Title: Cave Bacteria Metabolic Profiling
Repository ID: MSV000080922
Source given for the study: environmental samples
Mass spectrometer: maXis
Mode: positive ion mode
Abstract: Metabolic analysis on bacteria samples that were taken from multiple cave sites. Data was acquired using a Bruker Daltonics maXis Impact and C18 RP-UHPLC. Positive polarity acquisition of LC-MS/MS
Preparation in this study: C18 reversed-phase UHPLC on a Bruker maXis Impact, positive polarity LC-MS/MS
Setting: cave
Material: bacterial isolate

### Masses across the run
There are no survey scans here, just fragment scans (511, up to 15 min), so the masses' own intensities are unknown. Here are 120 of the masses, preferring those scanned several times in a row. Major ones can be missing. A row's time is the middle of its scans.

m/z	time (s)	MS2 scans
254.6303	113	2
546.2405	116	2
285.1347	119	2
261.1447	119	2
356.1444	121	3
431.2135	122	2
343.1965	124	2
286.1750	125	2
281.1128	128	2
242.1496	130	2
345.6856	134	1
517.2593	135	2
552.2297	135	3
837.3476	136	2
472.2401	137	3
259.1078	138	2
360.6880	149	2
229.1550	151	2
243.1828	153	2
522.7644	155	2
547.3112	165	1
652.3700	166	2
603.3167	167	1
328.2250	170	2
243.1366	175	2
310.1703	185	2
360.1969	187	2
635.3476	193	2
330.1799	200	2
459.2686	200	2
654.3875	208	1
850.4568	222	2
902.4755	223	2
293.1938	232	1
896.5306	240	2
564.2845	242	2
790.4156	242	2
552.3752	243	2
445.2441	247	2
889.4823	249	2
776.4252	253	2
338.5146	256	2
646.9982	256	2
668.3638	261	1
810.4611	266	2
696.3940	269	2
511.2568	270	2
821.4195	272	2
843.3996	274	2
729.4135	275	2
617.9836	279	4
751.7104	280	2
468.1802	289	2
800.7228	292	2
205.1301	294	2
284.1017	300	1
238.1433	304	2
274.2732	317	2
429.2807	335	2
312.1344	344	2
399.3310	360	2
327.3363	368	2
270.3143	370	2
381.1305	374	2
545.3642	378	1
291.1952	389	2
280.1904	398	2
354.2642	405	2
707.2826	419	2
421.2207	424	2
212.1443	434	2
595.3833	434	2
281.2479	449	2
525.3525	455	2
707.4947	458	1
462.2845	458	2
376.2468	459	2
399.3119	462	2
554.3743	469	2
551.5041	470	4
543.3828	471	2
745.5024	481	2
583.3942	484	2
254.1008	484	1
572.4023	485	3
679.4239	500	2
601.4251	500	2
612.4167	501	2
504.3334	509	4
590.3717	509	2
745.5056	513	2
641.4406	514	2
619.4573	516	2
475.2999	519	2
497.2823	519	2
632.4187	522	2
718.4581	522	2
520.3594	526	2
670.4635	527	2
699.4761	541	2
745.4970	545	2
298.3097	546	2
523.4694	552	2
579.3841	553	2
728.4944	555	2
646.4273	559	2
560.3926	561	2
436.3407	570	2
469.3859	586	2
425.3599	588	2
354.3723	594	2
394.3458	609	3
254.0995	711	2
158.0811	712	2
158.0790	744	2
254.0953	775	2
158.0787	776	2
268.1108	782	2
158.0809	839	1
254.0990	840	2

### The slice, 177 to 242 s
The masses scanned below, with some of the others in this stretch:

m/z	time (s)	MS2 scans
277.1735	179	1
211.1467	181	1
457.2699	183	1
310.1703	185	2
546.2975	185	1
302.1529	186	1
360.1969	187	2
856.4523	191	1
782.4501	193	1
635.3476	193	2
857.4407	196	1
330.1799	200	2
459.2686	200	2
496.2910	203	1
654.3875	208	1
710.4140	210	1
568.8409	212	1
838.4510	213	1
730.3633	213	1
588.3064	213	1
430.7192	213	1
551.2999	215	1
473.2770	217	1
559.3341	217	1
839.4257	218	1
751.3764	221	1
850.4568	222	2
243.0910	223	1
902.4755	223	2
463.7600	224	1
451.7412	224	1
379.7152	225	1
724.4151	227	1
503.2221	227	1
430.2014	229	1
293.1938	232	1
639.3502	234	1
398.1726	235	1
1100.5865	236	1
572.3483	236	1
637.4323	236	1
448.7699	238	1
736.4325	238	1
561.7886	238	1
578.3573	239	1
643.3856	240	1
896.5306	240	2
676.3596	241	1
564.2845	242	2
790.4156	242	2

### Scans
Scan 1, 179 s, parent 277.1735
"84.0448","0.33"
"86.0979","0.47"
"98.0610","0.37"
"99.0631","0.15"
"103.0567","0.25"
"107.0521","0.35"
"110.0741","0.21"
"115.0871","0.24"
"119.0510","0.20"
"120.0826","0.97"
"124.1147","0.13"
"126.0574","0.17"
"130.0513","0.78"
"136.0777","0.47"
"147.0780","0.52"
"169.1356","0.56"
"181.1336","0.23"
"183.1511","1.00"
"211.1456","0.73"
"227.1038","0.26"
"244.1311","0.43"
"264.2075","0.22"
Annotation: Fragments with one fitting formula: 169.1356 C9H17N2O+, 115.0871 C5H11N2O+, 86.0979 C5H12N+.

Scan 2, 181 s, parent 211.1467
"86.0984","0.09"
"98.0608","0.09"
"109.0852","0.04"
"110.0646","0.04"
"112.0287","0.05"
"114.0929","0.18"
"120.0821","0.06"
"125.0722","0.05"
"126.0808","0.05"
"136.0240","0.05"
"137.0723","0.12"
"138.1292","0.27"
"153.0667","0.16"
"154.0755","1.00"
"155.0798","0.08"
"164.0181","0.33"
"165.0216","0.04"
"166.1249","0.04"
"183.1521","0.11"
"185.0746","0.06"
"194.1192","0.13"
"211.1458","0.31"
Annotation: Tentatively Cyclo(proline-leucine), CC(C)CC1NC(=O)C2CCCN2C1=O or a related isomer (C11H18N2O2, [M+H]+). Class: Carboxylic acids and derivatives.
Annotated peaks:
  86.0984 C5H12N+
  98.0608 C5H8NO+
  114.0929 C6H12NO+ (loss of C5H7NO)
  120.0821 C8H10N+ (loss of C3H9NO2)
  125.0722 C6H9N2O+ (loss of C5H10O)
  137.0723 C7H9N2O+ (loss of C4H10O)
  138.1292 C9H16N+ (loss of C2H3NO2)
  153.0667 C7H9N2O2+ (loss of C4H10)
  194.1192 C11H16NO2+ (loss of NH3)
  211.1458 C11H19N2O2+ precursor

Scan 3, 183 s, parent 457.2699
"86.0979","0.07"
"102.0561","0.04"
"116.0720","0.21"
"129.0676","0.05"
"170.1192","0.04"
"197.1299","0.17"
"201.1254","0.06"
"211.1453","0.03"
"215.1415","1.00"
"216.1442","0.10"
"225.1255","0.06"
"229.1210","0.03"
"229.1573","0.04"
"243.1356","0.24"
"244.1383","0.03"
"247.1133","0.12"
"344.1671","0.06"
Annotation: Ion formula probably C21H37N4O7+. A better scan would help confirm this.
Annotated peaks:
  86.0979 C5H12N+
  116.0720 C5H10NO2+
  129.0676 C5H9N2O2+
  197.1299 C10H17N2O2+
  247.1133 C18H15O+
  344.1671 C16H26NO7+

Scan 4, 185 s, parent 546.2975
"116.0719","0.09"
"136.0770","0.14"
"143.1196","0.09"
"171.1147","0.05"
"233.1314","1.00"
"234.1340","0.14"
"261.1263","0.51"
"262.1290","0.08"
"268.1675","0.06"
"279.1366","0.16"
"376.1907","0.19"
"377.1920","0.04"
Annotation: Tentatively CC(N)C(=O)NC(C(=O)N1CCCC1C(=O)NC(Cc1ccc(O)cc1)C(=O)N1CCCC1C(=O)O)C(C)C or a related isomer (C27H39N5O7, [M+H]+). Class: Polypeptides.
Annotated peaks:
  116.0719 C5H10NO2+
  136.0770 C8H10NO+
  143.1196 C7H15N2O+
  171.1147 C8H15N2O2+

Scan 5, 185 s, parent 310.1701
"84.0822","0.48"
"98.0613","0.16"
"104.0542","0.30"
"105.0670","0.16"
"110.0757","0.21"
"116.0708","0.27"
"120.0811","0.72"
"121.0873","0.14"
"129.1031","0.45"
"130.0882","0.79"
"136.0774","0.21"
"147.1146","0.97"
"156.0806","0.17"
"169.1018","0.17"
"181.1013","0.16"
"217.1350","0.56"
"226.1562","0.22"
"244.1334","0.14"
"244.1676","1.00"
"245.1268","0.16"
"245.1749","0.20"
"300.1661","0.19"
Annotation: Fragments with one fitting formula: 130.0882 C6H12NO2+, 116.0708 C5H10NO2+, 84.0822 C5H10N+.

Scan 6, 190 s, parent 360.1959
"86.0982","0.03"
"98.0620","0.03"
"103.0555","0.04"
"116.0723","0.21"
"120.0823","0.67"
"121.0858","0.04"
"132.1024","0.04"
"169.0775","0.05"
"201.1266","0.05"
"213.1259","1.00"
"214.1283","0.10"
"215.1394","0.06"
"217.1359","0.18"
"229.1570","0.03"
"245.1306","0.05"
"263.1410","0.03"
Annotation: Likely Phe-Pro-Pro, NC(Cc1ccccc1)C(=O)N1CCCC1C(=O)N1CCCC1C(=O)O or a close isomer (C19H25N3O4, [M+H]+). Class: Polypeptides.
Annotated peaks:
  116.0723 C5H10NO2+
  120.0823 C8H10N+
  169.0775 C11H9N2+
  201.1266 C14H17O+
  215.1394 C10H19N2O3+
  217.1359 C13H17N2O+
  245.1306 C14H17N2O2+

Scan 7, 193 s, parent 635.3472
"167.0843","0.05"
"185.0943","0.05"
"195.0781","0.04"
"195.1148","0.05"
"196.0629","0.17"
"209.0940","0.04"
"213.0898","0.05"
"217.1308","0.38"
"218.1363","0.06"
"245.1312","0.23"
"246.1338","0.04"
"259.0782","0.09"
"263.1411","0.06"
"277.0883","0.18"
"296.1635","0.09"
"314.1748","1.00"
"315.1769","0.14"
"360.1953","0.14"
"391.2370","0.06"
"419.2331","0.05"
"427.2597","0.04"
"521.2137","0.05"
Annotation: Ion formula probably C30H47N6O9+. A better scan would help confirm this.
Annotated peaks:
  167.0843 C13H11+
  195.0781 C9H11N2O3+
  217.1308 C8H17N4O3+
  419.2331 C21H31N4O5+

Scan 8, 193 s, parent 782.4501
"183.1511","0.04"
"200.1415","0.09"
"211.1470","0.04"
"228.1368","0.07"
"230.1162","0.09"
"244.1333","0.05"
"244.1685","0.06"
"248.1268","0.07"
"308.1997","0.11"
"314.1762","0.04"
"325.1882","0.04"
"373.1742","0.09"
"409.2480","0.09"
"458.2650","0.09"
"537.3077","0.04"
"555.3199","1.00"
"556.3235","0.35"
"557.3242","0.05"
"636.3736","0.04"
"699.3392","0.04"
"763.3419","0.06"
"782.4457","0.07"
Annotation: Tentatively CCC(C)C(NC(=O)C(N)CC(N)=O)C(=O)N1CCCC1C(=O)N1CCCC1C(=O)NC(CC(C)C)C(=O)NC(C(=O)NC(CCC(N)=O)C(=O)O)C(C)O or a related isomer (C35H59N9O11, [M+H]+). Class: Polypeptides.
Structure candidates for C35H59N9O11 [M+H]+, most likely first:
  CCC(C)C(NC(=O)C(N)CC(N)=O)C(=O)N1CCCC1C(=O)N1CCCC1C(=O)NC(CC(C)C)C(=O)NC(C(=O)NC(CCC(N)=O)C(=O)O)C(C)O (0.26)
  not listed (0.74)
Annotated peaks:
  211.1470 C16H19+
  782.4457 C35H60N9O11+ precursor

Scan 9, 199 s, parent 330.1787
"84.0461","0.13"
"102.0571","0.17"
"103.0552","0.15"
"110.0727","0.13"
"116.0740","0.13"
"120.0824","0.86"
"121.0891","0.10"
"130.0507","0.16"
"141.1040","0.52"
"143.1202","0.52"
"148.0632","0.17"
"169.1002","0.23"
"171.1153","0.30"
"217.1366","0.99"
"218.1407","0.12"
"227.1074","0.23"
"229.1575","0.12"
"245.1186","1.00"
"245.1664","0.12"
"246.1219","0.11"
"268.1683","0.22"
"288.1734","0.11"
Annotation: Fragments with one fitting formula: 141.1040 C7H13N2O+, 84.0461 C4H6NO+.

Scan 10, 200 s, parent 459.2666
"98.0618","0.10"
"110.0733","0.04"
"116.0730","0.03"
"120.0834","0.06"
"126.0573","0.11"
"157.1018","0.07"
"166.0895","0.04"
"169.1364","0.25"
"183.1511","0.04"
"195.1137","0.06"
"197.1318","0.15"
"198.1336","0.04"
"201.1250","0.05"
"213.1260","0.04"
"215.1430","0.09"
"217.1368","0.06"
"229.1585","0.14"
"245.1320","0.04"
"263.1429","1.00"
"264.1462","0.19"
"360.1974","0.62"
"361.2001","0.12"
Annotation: Fragments with one fitting formula: 157.1018 C12H13+, 98.0618 C5H8NO+.

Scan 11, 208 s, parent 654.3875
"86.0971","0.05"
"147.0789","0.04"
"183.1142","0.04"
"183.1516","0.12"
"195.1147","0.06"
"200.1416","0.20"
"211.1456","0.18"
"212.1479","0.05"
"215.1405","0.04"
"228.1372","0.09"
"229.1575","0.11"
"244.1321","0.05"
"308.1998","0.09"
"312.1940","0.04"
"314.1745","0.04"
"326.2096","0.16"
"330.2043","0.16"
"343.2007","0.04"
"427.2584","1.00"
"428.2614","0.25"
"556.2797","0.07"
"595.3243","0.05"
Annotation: Tentatively CCC(C)C(NC(=O)C(N)CC(N)=O)C(=O)N1CCCC1C(=O)N1CCCC1C(=O)NC(CC(C)C)C(=O)NC(C(=O)O)C(C)O or a related isomer (C30H51N7O9, [M+H]+). Class: Polypeptides.
Structure candidates for C30H51N7O9 [M+H]+, most likely first:
  CCC(C)C(NC(=O)C(N)CC(N)=O)C(=O)N1CCCC1C(=O)N1CCCC1C(=O)NC(CC(C)C)C(=O)NC(C(=O)O)C(C)O (0.37)
  CC(C)CC(NC(=O)C1CCCN1C(=O)C1CCCN1C(=O)C(CC(C)C)NC(=O)C(N)CC(N)=O)C(=O)NC(C(=O)O)C(C)O (0.06)
  not listed (0.57)
Annotated peaks:
  86.0971 C5H12N+
  211.1456 C11H19N2O2+

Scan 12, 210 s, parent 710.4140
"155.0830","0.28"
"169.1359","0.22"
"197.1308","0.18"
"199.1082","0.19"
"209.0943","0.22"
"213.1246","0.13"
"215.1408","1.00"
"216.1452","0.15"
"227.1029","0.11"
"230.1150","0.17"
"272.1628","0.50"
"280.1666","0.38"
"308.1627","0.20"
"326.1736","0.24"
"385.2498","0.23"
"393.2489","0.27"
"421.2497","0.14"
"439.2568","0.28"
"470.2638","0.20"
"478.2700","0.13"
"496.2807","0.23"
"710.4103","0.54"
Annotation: Tentatively CC(C)CC(NC(=O)C(NC(=O)C1CCCN1C(=O)C(N)CCC(=O)O)C(C)C)C(=O)NCC(=O)N1CCCC1C(=O)NC(C(=O)O)C(C)C or a related isomer (C33H55N7O10, [M+H]+). Class: Polypeptides.
Annotated peaks:
  155.0830 C7H11N2O2+
  199.1082 C9H15N2O3+
  213.1246 C10H17N2O3+
  421.2497 C21H33N4O5+
  496.2807 C23H38N5O7+
  710.4103 C33H56N7O10+ precursor

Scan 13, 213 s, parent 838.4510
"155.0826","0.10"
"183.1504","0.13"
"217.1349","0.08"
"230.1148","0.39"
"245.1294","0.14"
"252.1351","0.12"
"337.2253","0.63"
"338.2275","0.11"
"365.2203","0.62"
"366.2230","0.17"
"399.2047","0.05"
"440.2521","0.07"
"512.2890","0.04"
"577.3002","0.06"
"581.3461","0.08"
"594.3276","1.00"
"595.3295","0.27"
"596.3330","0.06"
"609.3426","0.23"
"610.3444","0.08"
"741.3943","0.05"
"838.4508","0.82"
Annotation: Tentatively CCC(C)C(NC(=O)C1CCCN1C(=O)CNC(=O)C1CCCN1C(=O)C(Cc1ccccc1)NC(=O)C1CCCN1)C(=O)N1CCCC1C(=O)NC(CC(N)=O)C(=O)O or a related isomer (C41H59N9O10, [M+H]+). Class: Peptidomimetics.
Annotated peaks:
  155.0826 C7H11N2O2+
  183.1504 C10H19N2O+
  217.1349 C13H17N2O+
  252.1351 C12H18N3O3+
  741.3943 C36H53N8O9+ (loss of C5H7NO)
  838.4508 C41H60N9O10+ precursor

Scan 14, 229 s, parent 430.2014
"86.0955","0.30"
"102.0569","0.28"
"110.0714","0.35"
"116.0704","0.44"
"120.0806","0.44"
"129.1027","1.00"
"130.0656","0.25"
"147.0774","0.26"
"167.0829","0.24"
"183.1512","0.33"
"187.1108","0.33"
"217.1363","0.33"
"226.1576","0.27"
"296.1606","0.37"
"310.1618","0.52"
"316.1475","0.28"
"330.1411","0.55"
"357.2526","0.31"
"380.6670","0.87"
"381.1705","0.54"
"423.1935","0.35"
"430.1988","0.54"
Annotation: Fragments with one fitting formula: 116.0704 C5H10NO2+, 102.0569 C4H8NO2+, 86.0955 C5H12N+.

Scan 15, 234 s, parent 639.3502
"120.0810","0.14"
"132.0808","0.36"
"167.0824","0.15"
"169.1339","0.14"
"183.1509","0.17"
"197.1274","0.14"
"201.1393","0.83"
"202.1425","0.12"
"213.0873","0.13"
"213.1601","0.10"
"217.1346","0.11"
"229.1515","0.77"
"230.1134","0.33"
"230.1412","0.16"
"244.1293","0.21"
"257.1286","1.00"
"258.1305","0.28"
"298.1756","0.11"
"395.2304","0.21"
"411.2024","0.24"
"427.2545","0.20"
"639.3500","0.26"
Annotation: Likely formula C33H46N6O7 ([M+H]+, ion C33H47N6O7+).
Annotated peaks:
  120.0810 C8H10N+
  132.0808 C9H10N+
  167.0824 C8H11N2O2+
  169.1339 C9H17N2O+
  183.1509 C10H19N2O+
  197.1274 C10H17N2O2+
  201.1393 C13H17N2+
  213.1601 C11H21N2O2+
  217.1346 C13H17N2O+
  230.1134 C9H16N3O4+
  244.1293 C10H18N3O4+
  257.1286 C15H17N2O2+
  639.3500 C33H47N6O7+ precursor

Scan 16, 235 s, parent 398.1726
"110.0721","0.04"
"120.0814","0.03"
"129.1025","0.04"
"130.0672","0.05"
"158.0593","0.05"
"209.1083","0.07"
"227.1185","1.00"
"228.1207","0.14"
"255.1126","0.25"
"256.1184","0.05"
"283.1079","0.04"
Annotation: Likely formula C21H23N3O5 ([M+H]+, ion C21H24N3O5+).
Structure candidates for C21H23N3O5 [M+H]+, most likely first:
  O=C(Cc1c[nH]c2ccccc12)C(=O)N1CCCC1C(=O)N1CCCC1C(=O)O (in silico) (0.21)
  not listed (0.79)
Annotated peaks:
  158.0593 C10H8NO+
  209.1083 C14H13N2+
  227.1185 C14H15N2O+
  255.1126 C15H15N2O2+
  283.1079 C16H15N2O3+

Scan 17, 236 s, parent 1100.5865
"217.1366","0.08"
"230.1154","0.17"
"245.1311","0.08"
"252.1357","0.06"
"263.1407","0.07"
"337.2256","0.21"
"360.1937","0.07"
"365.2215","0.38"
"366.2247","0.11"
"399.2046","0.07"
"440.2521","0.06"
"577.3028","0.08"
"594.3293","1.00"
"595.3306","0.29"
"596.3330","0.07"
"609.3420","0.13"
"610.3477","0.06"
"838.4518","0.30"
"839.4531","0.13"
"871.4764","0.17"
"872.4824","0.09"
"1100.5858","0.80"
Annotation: Composition C55H78N11O13+; not identified further. Class: Carboxylic acids and derivatives.

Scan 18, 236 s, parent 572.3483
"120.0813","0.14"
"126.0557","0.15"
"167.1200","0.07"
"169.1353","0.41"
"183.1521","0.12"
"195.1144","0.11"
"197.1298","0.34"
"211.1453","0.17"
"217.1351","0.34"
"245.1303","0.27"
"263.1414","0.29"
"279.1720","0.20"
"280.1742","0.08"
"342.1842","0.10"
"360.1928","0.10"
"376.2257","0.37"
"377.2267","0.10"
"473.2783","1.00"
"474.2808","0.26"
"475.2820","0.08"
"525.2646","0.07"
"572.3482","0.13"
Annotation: Tentatively CC(C)CC(NC(=O)C(Cc1ccccc1)NC(=O)C1CCCN1C(=O)C1CCCN1C(=O)C(N)C(C)C)C(=O)O or a related isomer (C30H45N5O6, [M+H]+). Class: Polypeptides.
Annotated peaks:
  120.0813 C8H10N+
  126.0557 C6H8NO2+
  167.1200 C9H15N2O+
  169.1353 C9H17N2O+
  195.1144 C10H15N2O2+
  197.1298 C10H17N2O2+
  211.1453 C11H19N2O2+
  217.1351 C13H17N2O+
  342.1842 C19H24N3O3+
  360.1928 C19H26N3O4+
  473.2783 C25H37N4O5+ (loss of C5H9NO)
  572.3482 C30H46N5O6+ precursor

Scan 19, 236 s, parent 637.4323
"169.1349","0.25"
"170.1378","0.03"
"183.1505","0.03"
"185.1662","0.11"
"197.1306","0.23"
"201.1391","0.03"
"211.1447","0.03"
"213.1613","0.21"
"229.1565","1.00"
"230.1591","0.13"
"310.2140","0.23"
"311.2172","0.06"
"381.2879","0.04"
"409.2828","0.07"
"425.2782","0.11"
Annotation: Likely formula C32H56N6O7 ([M+H]+, ion C32H57N6O7+).
Annotated peaks:
  169.1349 C9H17N2O+
  185.1662 C10H21N2O+
  213.1613 C11H21N2O2+
  409.2828 C21H37N4O4+
  425.2782 C21H37N4O5+

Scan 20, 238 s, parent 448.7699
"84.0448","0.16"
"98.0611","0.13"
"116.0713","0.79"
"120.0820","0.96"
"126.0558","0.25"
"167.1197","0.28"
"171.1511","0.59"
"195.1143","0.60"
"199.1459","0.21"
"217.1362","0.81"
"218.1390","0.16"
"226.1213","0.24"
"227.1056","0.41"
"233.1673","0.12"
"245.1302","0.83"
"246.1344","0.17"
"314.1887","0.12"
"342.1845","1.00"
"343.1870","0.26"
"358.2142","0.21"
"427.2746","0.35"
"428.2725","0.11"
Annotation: Fragments with one fitting formula: 171.1511 C9H19N2O+, 116.0713 C5H10NO2+.

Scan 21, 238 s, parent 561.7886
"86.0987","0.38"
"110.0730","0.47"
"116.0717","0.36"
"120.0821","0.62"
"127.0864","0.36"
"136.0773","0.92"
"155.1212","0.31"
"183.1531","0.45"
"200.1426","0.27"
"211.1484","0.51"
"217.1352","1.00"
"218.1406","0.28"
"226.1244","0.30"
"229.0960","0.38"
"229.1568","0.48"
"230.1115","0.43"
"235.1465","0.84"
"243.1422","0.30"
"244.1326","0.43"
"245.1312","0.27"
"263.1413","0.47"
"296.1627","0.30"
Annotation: Fragments with one fitting formula: 116.0717 C5H10NO2+.

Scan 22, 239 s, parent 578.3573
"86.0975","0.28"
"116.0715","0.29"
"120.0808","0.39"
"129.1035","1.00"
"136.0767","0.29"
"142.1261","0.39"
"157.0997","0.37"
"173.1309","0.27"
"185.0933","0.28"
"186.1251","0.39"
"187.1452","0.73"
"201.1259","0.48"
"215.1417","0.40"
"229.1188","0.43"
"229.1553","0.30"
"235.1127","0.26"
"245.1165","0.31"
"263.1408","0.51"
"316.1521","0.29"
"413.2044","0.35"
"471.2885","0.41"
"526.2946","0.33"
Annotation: Fragments with one fitting formula: 116.0715 C5H10NO2+, 86.0975 C5H12N+.

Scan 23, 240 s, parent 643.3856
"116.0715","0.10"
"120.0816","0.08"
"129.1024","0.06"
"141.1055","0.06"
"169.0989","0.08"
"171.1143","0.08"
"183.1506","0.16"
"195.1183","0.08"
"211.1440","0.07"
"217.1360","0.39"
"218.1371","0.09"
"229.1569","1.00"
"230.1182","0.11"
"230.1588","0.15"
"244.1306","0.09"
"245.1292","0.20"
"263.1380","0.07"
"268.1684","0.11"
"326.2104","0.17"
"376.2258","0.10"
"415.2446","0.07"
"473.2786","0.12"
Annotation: Ion formula probably C33H51N6O7+. A better scan would help confirm this.
Annotated peaks:
  116.0715 C5H10NO2+
  120.0816 C8H10N+
  129.1024 C6H13N2O+
  169.0989 C8H13N2O2+
  171.1143 C8H15N2O2+
  183.1506 C10H19N2O+
  211.1440 C11H19N2O2+
  217.1360 C13H17N2O+
  230.1182 C14H16NO2+
  245.1292 C14H17N2O2+

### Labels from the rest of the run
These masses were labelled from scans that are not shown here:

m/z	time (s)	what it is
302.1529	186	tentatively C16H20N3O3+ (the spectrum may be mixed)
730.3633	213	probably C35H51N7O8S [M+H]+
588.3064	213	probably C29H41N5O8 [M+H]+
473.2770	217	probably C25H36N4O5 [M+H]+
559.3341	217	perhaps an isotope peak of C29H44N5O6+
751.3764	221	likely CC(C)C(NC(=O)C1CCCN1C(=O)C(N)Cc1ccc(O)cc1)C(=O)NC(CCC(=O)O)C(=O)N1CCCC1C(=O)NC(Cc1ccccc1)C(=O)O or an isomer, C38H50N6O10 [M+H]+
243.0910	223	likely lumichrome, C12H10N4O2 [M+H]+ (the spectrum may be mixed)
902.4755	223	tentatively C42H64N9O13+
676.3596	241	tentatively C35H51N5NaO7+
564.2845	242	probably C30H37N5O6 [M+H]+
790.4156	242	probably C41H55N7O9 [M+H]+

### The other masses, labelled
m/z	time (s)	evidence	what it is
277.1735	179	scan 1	not assigned
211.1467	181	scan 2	tentatively Cyclo(proline-leucine) or an isomer, C11H18N2O2 [M+H]+
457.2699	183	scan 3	tentatively C21H37N4O7+
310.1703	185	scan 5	not assigned
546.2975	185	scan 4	tentatively CC(N)C(=O)NC(C(=O)N1CCCC1C(=O)NC(Cc1ccc(O)cc1)C(=O)N1CCCC1C(=O)O)C(C)C or an isomer, C27H39N5O7 [M+H]+
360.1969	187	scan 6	likely Phe-Pro-Pro or an isomer, C19H25N3O4 [M+H]+
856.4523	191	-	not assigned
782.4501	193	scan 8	tentatively CCC(C)C(NC(=O)C(N)CC(N)=O)C(=O)N1CCCC1C(=O)N1CCCC1C(=O)NC(CC(C)C)C(=O)NC(C(=O)NC(CCC(N)=O)C(=O)O)C(C)O or an isomer, C35H59N9O11 [M+H]+
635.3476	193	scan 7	tentatively C30H47N6O9+
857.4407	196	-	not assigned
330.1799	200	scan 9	not assigned
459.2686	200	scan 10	not assigned
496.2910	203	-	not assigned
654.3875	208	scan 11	tentatively CCC(C)C(NC(=O)C(N)CC(N)=O)C(=O)N1CCCC1C(=O)N1CCCC1C(=O)NC(CC(C)C)C(=O)NC(C(=O)O)C(C)O or an isomer, C30H51N7O9 [M+H]+
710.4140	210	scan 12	tentatively CC(C)CC(NC(=O)C(NC(=O)C1CCCN1C(=O)C(N)CCC(=O)O)C(C)C)C(=O)NCC(=O)N1CCCC1C(=O)NC(C(=O)O)C(C)C or an isomer, C33H55N7O10 [M+H]+
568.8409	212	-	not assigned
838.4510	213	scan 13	tentatively CCC(C)C(NC(=O)C1CCCN1C(=O)CNC(=O)C1CCCN1C(=O)C(Cc1ccccc1)NC(=O)C1CCCN1)C(=O)N1CCCC1C(=O)NC(CC(N)=O)C(=O)O or an isomer, C41H59N9O10 [M+H]+
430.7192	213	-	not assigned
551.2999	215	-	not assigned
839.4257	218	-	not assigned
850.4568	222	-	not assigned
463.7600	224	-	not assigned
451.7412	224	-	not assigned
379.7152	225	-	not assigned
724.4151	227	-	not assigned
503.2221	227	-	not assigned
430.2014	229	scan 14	not assigned
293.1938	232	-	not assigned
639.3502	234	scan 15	probably C33H46N6O7 [M+H]+
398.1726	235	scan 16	probably C21H23N3O5 [M+H]+
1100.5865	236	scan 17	C55H78N11O13+
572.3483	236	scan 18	tentatively CC(C)CC(NC(=O)C(Cc1ccccc1)NC(=O)C1CCCN1C(=O)C1CCCN1C(=O)C(N)C(C)C)C(=O)O or an isomer, C30H45N5O6 [M+H]+
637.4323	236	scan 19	probably C32H56N6O7 [M+H]+
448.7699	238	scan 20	not assigned
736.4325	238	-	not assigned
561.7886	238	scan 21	not assigned
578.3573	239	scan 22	not assigned
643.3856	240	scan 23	tentatively C33H51N6O7+
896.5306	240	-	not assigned